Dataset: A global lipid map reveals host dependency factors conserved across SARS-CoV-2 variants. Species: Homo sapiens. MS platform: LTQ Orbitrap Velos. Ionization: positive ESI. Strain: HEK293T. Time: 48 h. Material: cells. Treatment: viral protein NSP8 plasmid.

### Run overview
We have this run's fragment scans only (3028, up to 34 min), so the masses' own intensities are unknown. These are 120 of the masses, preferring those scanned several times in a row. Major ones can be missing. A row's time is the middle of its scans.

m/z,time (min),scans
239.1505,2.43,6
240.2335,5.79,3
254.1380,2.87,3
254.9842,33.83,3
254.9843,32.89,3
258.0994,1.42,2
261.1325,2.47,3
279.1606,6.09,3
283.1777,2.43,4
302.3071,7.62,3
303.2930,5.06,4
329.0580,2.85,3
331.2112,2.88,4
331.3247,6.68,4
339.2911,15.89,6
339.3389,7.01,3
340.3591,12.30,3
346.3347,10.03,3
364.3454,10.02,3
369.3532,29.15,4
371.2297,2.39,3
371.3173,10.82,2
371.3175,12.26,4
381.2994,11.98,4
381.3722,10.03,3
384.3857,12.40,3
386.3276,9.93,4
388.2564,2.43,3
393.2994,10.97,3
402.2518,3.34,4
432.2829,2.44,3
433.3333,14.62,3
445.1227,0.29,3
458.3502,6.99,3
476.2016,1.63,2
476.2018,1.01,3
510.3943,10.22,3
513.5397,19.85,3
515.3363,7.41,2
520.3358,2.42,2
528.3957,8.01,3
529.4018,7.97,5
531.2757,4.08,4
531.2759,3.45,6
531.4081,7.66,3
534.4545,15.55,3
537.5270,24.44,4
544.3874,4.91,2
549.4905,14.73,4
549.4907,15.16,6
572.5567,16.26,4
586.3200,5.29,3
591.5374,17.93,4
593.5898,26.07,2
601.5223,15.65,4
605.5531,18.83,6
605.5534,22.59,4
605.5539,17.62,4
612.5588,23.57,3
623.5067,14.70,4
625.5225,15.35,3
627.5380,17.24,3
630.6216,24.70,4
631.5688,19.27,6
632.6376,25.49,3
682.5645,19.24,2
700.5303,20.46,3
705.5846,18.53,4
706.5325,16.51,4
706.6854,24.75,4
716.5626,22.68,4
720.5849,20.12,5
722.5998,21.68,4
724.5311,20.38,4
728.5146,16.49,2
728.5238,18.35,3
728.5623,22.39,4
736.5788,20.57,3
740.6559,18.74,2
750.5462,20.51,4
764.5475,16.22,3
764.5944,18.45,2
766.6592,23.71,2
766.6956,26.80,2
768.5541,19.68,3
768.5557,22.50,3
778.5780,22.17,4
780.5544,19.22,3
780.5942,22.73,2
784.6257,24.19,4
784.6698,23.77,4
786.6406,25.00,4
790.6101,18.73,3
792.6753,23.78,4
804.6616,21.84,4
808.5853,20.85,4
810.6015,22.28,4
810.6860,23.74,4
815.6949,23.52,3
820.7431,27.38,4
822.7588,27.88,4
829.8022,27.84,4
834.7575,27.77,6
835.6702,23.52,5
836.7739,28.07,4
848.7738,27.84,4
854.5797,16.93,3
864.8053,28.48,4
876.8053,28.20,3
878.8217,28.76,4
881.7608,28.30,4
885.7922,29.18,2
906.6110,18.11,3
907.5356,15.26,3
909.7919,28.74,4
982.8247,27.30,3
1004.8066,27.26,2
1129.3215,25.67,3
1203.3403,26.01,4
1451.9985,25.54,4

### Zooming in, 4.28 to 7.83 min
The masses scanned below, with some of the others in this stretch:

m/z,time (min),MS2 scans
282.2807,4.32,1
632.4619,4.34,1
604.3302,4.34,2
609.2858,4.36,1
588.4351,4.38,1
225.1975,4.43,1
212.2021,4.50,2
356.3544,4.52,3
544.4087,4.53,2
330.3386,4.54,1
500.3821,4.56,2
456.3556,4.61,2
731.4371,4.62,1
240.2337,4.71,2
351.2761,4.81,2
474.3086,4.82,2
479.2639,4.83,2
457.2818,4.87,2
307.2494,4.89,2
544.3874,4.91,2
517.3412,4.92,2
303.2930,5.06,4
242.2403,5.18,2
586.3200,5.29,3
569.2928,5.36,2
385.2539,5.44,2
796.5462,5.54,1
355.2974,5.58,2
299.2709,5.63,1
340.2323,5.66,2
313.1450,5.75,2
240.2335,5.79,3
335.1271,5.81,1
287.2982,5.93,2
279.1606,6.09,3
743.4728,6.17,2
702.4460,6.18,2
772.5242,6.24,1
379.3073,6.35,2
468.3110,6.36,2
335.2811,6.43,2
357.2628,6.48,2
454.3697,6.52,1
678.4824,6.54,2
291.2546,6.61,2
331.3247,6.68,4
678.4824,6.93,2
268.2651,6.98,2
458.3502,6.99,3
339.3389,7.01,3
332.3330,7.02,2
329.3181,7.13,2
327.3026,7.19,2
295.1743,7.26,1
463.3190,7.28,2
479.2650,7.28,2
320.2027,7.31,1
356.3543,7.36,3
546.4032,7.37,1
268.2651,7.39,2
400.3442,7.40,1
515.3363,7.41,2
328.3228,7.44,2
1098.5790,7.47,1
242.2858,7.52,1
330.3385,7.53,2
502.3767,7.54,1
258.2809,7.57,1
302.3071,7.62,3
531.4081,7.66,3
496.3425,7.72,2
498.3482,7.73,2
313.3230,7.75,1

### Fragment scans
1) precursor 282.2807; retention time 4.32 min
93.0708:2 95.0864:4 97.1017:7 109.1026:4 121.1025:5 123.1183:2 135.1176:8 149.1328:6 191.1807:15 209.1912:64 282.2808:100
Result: Tentative composition C18H36NO+. Estimated probability 0.57.
Peak formulas, by exact mass:
- 95.0864: C7H11+
- 97.1017: C7H13+
- 109.1026: C8H13+
- 121.1025: C9H13+
- 135.1176: C10H15+
- 149.1328: C11H17+
- 209.1912: C14H25O+ (loss of C4H11N)
- 282.2808: C18H36NO+ precursor

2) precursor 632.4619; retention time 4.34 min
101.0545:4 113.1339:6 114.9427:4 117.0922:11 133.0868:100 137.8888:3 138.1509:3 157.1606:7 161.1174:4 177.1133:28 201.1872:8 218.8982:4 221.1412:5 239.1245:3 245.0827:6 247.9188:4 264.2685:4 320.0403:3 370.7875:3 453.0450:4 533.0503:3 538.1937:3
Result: Tentatively CCCCCCCCOCCOCCOCCOCCOCCOCCOCCOCCOCCOCCOCCO (C30H62O12, [M+NH4]+). Estimated probability 0.63. Likely class: Organooxygen compounds.
Peak formulas, by exact mass:
- 113.1339: C8H17+
- 117.0922: C6H13O2+
- 133.0868: C6H13O3+
- 157.1606: C10H21O+
- 161.1174: C8H17O3+
- 177.1133: C8H17O4+
- 245.0827: C14H13O4+
Possible structures for C30H62O12 [M+NH4]+ (probability):
- CCCCCCCCOCCOCCOCCOCCOCCOCCOCCOCCOCCOCCOCCO 63%
- not listed 37%

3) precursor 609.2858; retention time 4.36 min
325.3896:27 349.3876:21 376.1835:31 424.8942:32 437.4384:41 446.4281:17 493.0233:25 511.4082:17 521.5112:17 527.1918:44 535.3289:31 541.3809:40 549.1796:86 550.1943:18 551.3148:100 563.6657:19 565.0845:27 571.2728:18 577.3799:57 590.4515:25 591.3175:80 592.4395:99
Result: Ion formula C36H42NaO7+; adduct and structure open. Another ion of the same compound would help confirm this. Much of the strong signal is not assigned to this ion.

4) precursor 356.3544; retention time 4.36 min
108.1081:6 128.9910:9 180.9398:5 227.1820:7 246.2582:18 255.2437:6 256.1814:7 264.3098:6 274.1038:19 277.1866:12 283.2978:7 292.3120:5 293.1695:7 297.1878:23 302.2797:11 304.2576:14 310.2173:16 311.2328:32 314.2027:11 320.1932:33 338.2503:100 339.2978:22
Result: Tentative composition C22H46NO2+. Much of the strong signal is not assigned to this ion.

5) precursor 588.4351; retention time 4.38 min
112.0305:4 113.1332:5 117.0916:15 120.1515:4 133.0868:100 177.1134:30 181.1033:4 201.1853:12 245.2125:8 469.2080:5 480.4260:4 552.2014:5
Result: Tentatively CCCCCCCCOCCOCCOCCOCCOCCOCCOCCOCCOCCOCCO (C28H58O11, [M+NH4]+). Estimated probability 0.59.
Peak formulas, by exact mass:
- 113.1332: C8H17+
- 117.0916: C6H13O2+
- 133.0868: C6H13O3+
- 177.1134: C8H17O4+
- 201.1853: C12H25O2+
- 245.2125: C14H29O3+
Possible structures for C28H58O11 [M+NH4]+ (probability):
- CCCCCCCCOCCOCCOCCOCCOCCOCCOCCOCCOCCOCCO 59%
- CCCCC(CC)COCCOCCOCCOCCOCCOCCOCCOCCOCCOCCO 5%
- not listed 36%

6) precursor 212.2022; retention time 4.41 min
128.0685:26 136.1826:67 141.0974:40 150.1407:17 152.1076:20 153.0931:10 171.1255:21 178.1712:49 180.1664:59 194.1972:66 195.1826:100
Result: Tentative composition C13H26NO+. This scan alone may not settle the call. Much of the strong signal is not assigned to this ion.

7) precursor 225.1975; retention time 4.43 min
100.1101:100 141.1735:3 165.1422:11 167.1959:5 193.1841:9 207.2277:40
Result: Tentative composition C13H25N2O+. Much of the strong signal is not assigned to this ion.

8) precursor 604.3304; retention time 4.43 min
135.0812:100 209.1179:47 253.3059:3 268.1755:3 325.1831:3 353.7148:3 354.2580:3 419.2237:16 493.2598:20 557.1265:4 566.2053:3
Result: Likely CC(C)(c1ccc(O)cc1)c1ccc(OCC(O)COc2ccc(C(C)(C)c3ccc(OCC(O)CO)cc3)cc2)cc1 (C36H42O7, [M+NH4]+). Estimated probability 0.74. Likely class: Benzene and substituted derivatives.
Peak formulas, by exact mass:
- 135.0812: C9H11O+ (piece *C(C)(C)c1ccc(O)cc1)
- 209.1179: C12H17O3+ (piece *C(C)(C)c1ccc(OCC(O)CO)cc1)
- 419.2237: C27H31O4+
- 493.2598: C30H37O6+
Possible structures for C36H42O7 [M+NH4]+ (probability):
- CC(C)(c1ccc(O)cc1)c1ccc(OCC(O)COc2ccc(C(C)(C)c3ccc(OCC(O)CO)cc3)cc2)cc1 74%
- CC(C)(c1ccc(OCC(O)CO)cc1)c1ccc(Oc2ccc(C(C)(C)c3ccc(OCC(O)CO)cc3)cc2)cc1 4%
- not listed 22%

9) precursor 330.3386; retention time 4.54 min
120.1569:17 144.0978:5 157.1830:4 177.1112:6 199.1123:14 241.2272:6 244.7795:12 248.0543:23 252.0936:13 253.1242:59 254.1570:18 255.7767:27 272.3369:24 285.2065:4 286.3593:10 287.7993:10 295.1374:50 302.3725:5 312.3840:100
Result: Tentative composition C20H44NO2+. Much of the strong signal is not assigned to this ion.

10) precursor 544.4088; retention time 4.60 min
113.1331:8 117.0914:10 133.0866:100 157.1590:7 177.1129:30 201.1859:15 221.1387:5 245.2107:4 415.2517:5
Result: Tentatively CCCCCCCCOCCOCCOCCOCCOCCOCCOCCOCCOCCO (C26H54O10, [M+NH4]+). Estimated probability 0.55. Likely class: Organooxygen compounds.
Peak formulas, by exact mass:
- 113.1331: C8H17+
- 117.0914: C6H13O2+
- 133.0866: C6H13O3+
- 157.1590: C10H21O+
- 177.1129: C8H17O4+
- 201.1859: C12H25O2+
- 221.1387: C10H21O5+
Possible structures for C26H54O10 [M+NH4]+ (probability):
- CCCCCCCCOCCOCCOCCOCCOCCOCCOCCOCCOCCO 55%
- CCCCC(CC)COCCOCCOCCOCCOCCOCCOCCOCCOCCO 6%
- not listed 39%

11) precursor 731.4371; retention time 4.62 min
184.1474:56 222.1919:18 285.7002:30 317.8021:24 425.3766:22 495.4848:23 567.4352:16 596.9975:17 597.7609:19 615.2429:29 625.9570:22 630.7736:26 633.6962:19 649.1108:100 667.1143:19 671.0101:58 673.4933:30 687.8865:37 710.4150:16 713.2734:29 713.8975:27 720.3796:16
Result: Tentative composition C36H63N2O13+. Another ion of the same compound would help confirm this. Much of the strong signal is not assigned to this ion.

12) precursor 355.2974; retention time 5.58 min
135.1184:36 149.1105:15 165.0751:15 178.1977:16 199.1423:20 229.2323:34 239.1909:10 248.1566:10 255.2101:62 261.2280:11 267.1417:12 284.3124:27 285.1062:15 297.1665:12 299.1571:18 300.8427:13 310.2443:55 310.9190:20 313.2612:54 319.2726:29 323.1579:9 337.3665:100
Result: Tentative composition C20H39N2O3+. Much of the strong signal is not assigned to this ion.

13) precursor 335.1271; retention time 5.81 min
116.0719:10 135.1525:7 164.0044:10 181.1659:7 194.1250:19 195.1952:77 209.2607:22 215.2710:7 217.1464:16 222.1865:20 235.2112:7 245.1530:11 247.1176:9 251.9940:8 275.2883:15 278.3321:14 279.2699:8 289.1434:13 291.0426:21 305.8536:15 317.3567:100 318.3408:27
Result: Tentative composition C19H20NaO4+. Another ion of the same compound would help confirm this. Much of the strong signal is not assigned to this ion.

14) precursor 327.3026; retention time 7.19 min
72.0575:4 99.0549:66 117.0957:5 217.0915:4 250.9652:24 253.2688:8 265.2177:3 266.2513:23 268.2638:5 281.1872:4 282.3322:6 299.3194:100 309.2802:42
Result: Tentative composition C19H39N2O2+. This scan alone may not settle the call. Much of the strong signal is not assigned to this ion.

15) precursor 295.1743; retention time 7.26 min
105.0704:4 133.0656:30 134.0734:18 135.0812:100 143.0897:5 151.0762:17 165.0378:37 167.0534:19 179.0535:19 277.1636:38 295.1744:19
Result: Tentative composition C17H27O2S+. Estimated probability 0.79.
Peak formulas, by exact mass:
- 105.0704: C8H9+
- 133.0656: C9H9O+
- 134.0734: C9H10O+•
- 135.0812: C9H11O+
- 143.0897: C8H15S+
- 151.0762: C9H11O2+
- 165.0378: C9H9OS+
- 167.0534: C9H11OS+
- 179.0535: C10H11OS+
- 277.1636: C17H25OS+ (loss of H2O)
- 295.1744: C17H27O2S+ precursor

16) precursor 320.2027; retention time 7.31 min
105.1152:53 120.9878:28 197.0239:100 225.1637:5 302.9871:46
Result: Tentative composition C22H26NO+. This scan alone may not settle the call. Much of the strong signal is not assigned to this ion.

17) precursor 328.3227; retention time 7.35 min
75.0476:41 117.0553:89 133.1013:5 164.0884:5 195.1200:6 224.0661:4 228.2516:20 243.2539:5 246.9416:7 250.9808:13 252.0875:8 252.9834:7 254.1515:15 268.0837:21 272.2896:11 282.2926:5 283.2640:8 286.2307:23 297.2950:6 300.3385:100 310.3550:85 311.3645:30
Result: Tentative composition C20H42NO2+. Much of the strong signal is not assigned to this ion.

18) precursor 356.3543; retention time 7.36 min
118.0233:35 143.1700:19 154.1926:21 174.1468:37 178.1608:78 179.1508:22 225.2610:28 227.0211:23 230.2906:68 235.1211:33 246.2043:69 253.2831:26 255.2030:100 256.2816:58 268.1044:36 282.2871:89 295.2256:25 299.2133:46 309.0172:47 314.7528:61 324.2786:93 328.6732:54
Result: Tentative composition C22H46NO2+. Much of the strong signal is not assigned to this ion.

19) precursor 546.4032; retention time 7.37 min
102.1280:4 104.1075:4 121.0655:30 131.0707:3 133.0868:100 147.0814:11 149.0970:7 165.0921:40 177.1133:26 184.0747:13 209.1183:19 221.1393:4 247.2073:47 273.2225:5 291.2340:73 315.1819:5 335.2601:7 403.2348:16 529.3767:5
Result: Tentatively CCCCCCCCCc1ccc(OCCOCCOCCOCCOCCOCCOCCO)cc1 or a related isomer (C29H52O8, [M+NH4]+). Estimated probability 0.51.
Peak formulas, by exact mass:
- 121.0655: C8H9O+
- 147.0814: C10H11O+
- 149.0970: C10H13O+
- 165.0921: C10H13O2+
- 209.1183: C12H17O3+
- 247.2073: C17H27O+
- 273.2225: C19H29O+
- 291.2340: C19H31O2+
- 315.1819: C16H27O6+
- 403.2348: C20H35O8+
- 529.3767: C29H53O8+ (loss of NH3)
Possible structures for C29H52O8 [M+NH4]+ (probability):
- CCCCCCCCCc1ccc(OCCOCCOCCOCCOCCOCCOCCO)cc1 21%
- CCCCCCC(C)(C)c1ccc(OCCOCCOCCOCCOCCOCCOCCO)cc1 17%
- not listed 62%

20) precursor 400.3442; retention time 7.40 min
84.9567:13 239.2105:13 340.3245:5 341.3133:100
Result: Ion formula C23H46NO4+; adduct and structure open. Much of the strong signal is not assigned to this ion.

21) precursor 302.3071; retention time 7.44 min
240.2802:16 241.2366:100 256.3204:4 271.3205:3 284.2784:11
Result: Tentative composition C18H40NO2+. Much of the strong signal is not assigned to this ion.

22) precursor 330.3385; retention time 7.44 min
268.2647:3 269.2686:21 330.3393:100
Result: Ion formula C20H44NO2+; adduct and structure open. This scan alone may not settle the call.

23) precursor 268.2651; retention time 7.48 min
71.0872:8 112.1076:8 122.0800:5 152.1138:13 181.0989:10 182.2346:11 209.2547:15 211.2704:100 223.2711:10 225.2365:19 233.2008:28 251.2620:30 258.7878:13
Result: Tentative composition C17H34NO+. This scan alone may not settle the call. Much of the strong signal is not assigned to this ion.

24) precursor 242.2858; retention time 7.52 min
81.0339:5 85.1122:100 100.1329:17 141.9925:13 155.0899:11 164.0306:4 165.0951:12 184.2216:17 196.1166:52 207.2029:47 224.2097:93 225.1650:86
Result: Tentative composition C16H36N+. Much of the strong signal is not assigned to this ion.

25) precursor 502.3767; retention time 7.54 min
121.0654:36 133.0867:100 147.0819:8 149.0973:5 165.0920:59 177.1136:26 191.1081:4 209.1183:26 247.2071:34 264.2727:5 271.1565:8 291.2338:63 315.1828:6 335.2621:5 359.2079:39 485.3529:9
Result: Tentatively CCCCCCCCCc1ccc(OCCOCCOCCOCCOCCOCCO)cc1 or a related isomer (C27H48O7, [M+NH4]+). Estimated probability 0.52. Likely class: Benzene and substituted derivatives.
Peak formulas, by exact mass:
- 121.0654: C8H9O+
- 147.0819: C10H11O+
- 149.0973: C10H13O+
- 165.0920: C10H13O2+
- 209.1183: C12H17O3+
- 247.2071: C17H27O+
- 271.1565: C14H23O5+
- 315.1828: C16H27O6+
- 359.2079: C18H31O7+
Possible structures for C27H48O7 [M+NH4]+ (probability):
- CCCCCCCCCc1ccc(OCCOCCOCCOCCOCCOCCO)cc1 37%
- CCCCCCC(C)(C)c1ccc(OCCOCCOCCOCCOCCOCCO)cc1 29%
- CCC(C)CCC(CC)c1ccc(OCCOCCOCCOCCOCCOCCO)cc1 4%
- not listed 30%

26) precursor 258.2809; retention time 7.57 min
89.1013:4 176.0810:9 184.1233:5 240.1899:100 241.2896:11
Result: Ion formula C16H36NO+; adduct and structure open. This scan alone may not settle the call. Much of the strong signal is not assigned to this ion.

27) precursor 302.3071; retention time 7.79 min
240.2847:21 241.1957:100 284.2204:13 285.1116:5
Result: Tentative composition C18H40NO2+. Much of the strong signal is not assigned to this ion.

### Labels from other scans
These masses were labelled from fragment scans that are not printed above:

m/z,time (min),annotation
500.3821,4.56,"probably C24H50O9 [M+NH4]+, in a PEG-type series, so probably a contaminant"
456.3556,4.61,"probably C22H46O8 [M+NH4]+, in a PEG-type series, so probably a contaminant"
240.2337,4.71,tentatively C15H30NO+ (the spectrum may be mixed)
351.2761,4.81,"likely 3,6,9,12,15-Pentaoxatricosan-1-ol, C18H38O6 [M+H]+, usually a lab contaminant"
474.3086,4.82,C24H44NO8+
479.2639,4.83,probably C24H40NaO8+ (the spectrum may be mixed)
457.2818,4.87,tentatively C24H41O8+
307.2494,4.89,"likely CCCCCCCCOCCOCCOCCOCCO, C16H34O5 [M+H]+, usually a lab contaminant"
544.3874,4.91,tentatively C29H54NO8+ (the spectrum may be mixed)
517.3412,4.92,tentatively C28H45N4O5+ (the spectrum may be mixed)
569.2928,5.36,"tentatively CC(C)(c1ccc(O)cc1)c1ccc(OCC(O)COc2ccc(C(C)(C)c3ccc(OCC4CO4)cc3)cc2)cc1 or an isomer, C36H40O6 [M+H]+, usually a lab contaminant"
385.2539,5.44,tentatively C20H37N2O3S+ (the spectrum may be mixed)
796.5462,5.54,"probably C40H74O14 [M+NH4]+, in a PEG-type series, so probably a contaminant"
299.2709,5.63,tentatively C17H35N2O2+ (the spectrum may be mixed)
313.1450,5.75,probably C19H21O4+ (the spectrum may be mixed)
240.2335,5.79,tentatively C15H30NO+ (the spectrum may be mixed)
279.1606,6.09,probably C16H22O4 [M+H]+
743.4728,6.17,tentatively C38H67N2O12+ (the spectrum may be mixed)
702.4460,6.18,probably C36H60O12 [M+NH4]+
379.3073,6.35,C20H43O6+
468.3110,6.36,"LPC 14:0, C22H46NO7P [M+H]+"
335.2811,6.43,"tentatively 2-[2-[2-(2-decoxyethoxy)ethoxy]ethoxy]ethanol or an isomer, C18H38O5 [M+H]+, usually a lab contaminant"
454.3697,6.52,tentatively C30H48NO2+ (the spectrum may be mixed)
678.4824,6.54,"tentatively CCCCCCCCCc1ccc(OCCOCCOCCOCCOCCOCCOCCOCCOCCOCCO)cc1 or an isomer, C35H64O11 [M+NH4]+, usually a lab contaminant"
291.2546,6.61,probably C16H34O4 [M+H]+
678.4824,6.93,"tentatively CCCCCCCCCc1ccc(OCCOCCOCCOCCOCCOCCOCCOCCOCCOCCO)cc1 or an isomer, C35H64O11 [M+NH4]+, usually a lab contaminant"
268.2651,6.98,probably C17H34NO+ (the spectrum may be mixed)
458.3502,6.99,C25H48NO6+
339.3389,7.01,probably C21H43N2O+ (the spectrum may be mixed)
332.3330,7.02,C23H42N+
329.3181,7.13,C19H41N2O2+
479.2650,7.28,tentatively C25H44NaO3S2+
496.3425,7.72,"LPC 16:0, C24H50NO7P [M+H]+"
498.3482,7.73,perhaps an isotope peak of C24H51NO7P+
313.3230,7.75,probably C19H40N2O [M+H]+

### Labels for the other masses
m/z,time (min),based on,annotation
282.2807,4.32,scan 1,tentatively C18H36NO+
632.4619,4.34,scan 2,"tentatively CCCCCCCCOCCOCCOCCOCCOCCOCCOCCOCCOCCOCCOCCO, C30H62O12 [M+NH4]+, usually a lab contaminant"
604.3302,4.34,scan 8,"likely CC(C)(c1ccc(O)cc1)c1ccc(OCC(O)COc2ccc(C(C)(C)c3ccc(OCC(O)CO)cc3)cc2)cc1, C36H42O7 [M+NH4]+, usually a lab contaminant"
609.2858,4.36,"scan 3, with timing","probably [M+Na]+ of the molecule that gives 604.3302 (C36H42O7), usually a lab contaminant"
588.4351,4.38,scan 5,"tentatively CCCCCCCCOCCOCCOCCOCCOCCOCCOCCOCCOCCOCCO, C28H58O11 [M+NH4]+, usually a lab contaminant"
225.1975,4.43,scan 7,tentatively C13H25N2O+ (the spectrum may be mixed)
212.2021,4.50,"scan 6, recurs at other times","tentatively C13H26NO+ (the spectrum may be mixed) (perhaps background, or a peak's tail)"
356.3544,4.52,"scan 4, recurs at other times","tentatively C22H46NO2+ (the spectrum may be mixed) (perhaps background, or a peak's tail)"
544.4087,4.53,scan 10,"tentatively CCCCCCCCOCCOCCOCCOCCOCCOCCOCCOCCOCCO, C26H54O10 [M+NH4]+, usually a lab contaminant"
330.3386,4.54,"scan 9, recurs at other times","tentatively C20H44NO2+ (the spectrum may be mixed) (perhaps background, or a peak's tail)"
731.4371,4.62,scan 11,tentatively C36H63N2O13+ (the spectrum may be mixed)
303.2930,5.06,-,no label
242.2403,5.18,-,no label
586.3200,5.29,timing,"probably [M+NH4]+ of the molecule that gives 569.2928 (C36H40O6), usually a lab contaminant"
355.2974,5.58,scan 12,tentatively C20H39N2O3+ (the spectrum may be mixed)
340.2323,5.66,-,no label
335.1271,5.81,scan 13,tentatively C19H20NaO4+ (the spectrum may be mixed)
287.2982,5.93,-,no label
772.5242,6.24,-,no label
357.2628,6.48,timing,"probably [M+Na]+ of the molecule that gives 335.2811 (C18H38O5), usually a lab contaminant"
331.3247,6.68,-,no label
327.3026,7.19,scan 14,tentatively C19H39N2O2+ (the spectrum may be mixed)
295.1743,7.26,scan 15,tentatively C17H27O2S+
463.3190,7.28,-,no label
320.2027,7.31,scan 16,tentatively C22H26NO+ (the spectrum may be mixed)
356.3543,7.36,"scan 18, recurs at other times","tentatively C22H46NO2+ (the spectrum may be mixed) (perhaps background, or a peak's tail)"
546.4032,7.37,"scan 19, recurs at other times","tentatively CCCCCCCCCc1ccc(OCCOCCOCCOCCOCCOCCOCCO)cc1 or an isomer, C29H52O8 [M+NH4]+, usually a lab contaminant (perhaps background, or a peak's tail)"
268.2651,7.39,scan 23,tentatively C17H34NO+ (the spectrum may be mixed)
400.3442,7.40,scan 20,probably C23H46NO4+ (the spectrum may be mixed)
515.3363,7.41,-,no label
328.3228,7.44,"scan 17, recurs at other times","tentatively C20H42NO2+ (the spectrum may be mixed) (perhaps background, or a peak's tail)"
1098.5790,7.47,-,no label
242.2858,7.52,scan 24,tentatively C16H36N+ (the spectrum may be mixed)
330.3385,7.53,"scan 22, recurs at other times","probably C20H44NO2+ (perhaps background, or a peak's tail)"
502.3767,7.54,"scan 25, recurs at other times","tentatively CCCCCCCCCc1ccc(OCCOCCOCCOCCOCCOCCO)cc1 or an isomer, C27H48O7 [M+NH4]+, usually a lab contaminant (perhaps background, or a peak's tail)"
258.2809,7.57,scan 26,probably C16H36NO+ (the spectrum may be mixed)
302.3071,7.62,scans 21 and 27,tentatively C18H40NO2+ (the spectrum may be mixed)
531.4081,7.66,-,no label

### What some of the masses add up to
- At 4.34 min, 2 masses probably come from one molecule, likely CC(C)(c1ccc(O)cc1)c1ccc(OCC(O)COc2ccc(C(C)(C)c3ccc(OCC(O)CO)cc3)cc2)cc1 (C36H42O7), usually a lab contaminant: 604.3302 [M+NH4]+ and 609.2858 [M+Na]+.
- At 5.36 min, 2 masses probably come from one molecule, tentatively CC(C)(c1ccc(O)cc1)c1ccc(OCC(O)COc2ccc(C(C)(C)c3ccc(OCC4CO4)cc3)cc2)cc1 or an isomer (C36H40O6), usually a lab contaminant: 569.2928 [M+H]+ and 586.3200 [M+NH4]+.
- At 6.43 min, 2 masses probably come from one molecule, tentatively 2-[2-[2-(2-decoxyethoxy)ethoxy]ethoxy]ethanol or an isomer (C18H38O5), usually a lab contaminant: 335.2811 [M+H]+ and 357.2628 [M+Na]+.